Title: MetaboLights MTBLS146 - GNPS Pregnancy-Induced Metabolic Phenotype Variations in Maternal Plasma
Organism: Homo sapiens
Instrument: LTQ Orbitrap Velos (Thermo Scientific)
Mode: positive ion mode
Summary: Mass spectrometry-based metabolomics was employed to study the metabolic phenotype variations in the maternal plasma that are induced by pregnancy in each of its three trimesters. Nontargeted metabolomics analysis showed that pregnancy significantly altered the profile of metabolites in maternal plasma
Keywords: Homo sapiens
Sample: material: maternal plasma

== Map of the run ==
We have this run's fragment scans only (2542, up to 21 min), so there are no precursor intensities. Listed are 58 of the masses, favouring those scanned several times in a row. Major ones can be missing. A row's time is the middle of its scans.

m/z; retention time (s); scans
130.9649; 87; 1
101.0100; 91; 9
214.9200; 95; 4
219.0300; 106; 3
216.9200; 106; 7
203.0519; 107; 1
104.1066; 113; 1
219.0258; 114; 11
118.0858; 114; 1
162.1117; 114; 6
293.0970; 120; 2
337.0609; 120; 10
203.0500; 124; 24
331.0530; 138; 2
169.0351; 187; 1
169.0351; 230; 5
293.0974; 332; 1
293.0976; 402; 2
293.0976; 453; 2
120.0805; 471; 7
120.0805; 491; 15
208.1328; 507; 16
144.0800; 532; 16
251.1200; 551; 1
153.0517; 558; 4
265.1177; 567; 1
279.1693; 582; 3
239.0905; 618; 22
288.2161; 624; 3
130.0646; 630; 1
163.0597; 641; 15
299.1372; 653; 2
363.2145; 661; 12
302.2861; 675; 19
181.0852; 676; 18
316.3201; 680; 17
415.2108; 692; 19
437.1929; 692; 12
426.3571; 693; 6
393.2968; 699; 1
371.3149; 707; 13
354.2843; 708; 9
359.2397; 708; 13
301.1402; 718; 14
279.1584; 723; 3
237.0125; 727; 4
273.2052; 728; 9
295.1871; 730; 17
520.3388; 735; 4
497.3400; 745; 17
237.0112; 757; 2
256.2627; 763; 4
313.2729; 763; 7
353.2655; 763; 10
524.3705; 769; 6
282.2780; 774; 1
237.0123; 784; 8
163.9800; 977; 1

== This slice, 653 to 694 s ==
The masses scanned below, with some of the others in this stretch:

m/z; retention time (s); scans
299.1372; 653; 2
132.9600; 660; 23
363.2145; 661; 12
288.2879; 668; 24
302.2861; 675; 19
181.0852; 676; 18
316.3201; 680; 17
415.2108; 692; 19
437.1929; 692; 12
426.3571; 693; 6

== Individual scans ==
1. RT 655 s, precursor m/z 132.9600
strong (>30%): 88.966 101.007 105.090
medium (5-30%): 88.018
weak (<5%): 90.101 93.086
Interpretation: Reads as inorganic or metal-containing ion. A better scan would help confirm this. Confidence 0.78.

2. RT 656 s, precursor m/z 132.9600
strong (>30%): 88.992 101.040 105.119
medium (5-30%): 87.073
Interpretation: Reads as inorganic or metal-containing ion. A better scan would help confirm this. Confidence 0.78.

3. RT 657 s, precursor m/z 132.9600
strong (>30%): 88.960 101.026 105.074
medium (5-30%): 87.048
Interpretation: Reads as inorganic or metal-containing ion. A better scan would help confirm this. Confidence 0.78.

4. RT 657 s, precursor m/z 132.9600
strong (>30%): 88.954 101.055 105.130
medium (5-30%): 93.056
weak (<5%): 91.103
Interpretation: Reads as inorganic or metal-containing ion. A better scan would help confirm this. Confidence 0.78.

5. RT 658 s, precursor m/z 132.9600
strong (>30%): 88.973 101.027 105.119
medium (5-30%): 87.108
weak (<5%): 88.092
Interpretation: Reads as inorganic or metal-containing ion. A better scan would help confirm this. Confidence 0.78.

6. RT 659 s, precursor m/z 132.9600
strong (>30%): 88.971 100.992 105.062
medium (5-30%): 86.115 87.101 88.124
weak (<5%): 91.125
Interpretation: Reads as inorganic or metal-containing ion. A better scan would help confirm this. Confidence 0.78.

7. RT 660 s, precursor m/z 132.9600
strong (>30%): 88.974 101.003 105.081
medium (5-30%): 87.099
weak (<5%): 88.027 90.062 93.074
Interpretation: Reads as inorganic or metal-containing ion. A better scan would help confirm this. Confidence 0.78.

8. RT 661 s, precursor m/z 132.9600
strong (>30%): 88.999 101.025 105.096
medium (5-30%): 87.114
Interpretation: Reads as inorganic or metal-containing ion. A better scan would help confirm this. Confidence 0.78.

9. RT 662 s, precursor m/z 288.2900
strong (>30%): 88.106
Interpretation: Best ion formula, uncertain: C17H38NO2+. Much of the strong signal is not assigned to this ion.

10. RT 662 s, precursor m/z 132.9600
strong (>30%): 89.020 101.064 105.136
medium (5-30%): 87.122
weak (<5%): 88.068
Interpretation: Reads as inorganic or metal-containing ion. A better scan would help confirm this. Confidence 0.78.

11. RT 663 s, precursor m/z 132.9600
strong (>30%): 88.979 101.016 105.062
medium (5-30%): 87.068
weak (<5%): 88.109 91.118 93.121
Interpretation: Reads as inorganic or metal-containing ion. A better scan would help confirm this. Confidence 0.78.

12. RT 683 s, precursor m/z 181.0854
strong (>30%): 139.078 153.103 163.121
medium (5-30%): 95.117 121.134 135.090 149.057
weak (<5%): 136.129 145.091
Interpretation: Best ion formula, uncertain: C10H13O3+. A better scan would help confirm this. Much of the strong signal is not assigned to this ion.

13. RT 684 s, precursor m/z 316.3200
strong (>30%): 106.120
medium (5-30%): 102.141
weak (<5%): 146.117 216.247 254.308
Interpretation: Best ion formula, uncertain: C19H42NO2+. A better scan would help confirm this. Much of the strong signal is not assigned to this ion.

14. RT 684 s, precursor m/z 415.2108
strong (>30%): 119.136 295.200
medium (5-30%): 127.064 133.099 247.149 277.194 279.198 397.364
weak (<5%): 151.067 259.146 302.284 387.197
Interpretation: Best ion formula, uncertain: C24H31O6+. A better scan would help confirm this. Much of the strong signal is not assigned to this ion.

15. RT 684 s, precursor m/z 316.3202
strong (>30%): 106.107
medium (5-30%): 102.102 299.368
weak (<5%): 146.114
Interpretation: Best ion formula, uncertain: C19H42NO2+. A better scan would help confirm this.

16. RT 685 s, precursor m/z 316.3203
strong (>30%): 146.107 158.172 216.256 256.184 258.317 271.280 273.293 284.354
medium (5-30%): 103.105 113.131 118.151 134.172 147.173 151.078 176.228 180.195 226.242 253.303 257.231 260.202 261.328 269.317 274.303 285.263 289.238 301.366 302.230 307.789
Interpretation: Best ion formula, uncertain: C19H42NO2+. A better scan would help confirm this. Much of the strong signal is not assigned to this ion.

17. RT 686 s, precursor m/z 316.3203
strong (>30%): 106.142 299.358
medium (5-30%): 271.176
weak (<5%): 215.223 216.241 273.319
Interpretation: Best ion formula, uncertain: C19H42NO2+. A better scan would help confirm this. Much of the strong signal is not assigned to this ion.

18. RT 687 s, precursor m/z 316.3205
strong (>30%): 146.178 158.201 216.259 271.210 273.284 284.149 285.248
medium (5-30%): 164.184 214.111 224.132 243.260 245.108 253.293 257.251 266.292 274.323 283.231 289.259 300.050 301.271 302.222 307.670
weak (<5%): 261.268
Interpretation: Best ion formula, uncertain: C19H42NO2+. A better scan would help confirm this. Much of the strong signal is not assigned to this ion.

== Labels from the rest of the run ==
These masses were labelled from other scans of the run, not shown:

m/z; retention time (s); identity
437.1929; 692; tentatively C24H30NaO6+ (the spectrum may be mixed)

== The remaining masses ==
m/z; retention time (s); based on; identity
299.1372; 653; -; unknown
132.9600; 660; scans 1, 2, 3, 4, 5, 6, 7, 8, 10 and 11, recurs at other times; probably an inorganic or metal-containing ion (perhaps background, or a peak's tail)
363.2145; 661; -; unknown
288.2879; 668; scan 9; tentatively C17H38NO2+ (the spectrum may be mixed)
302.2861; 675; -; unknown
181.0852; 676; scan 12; tentatively C10H13O3+ (the spectrum may be mixed)
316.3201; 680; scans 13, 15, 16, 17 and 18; tentatively C19H42NO2+ (the spectrum may be mixed)
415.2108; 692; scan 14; tentatively C24H31O6+ (the spectrum may be mixed)
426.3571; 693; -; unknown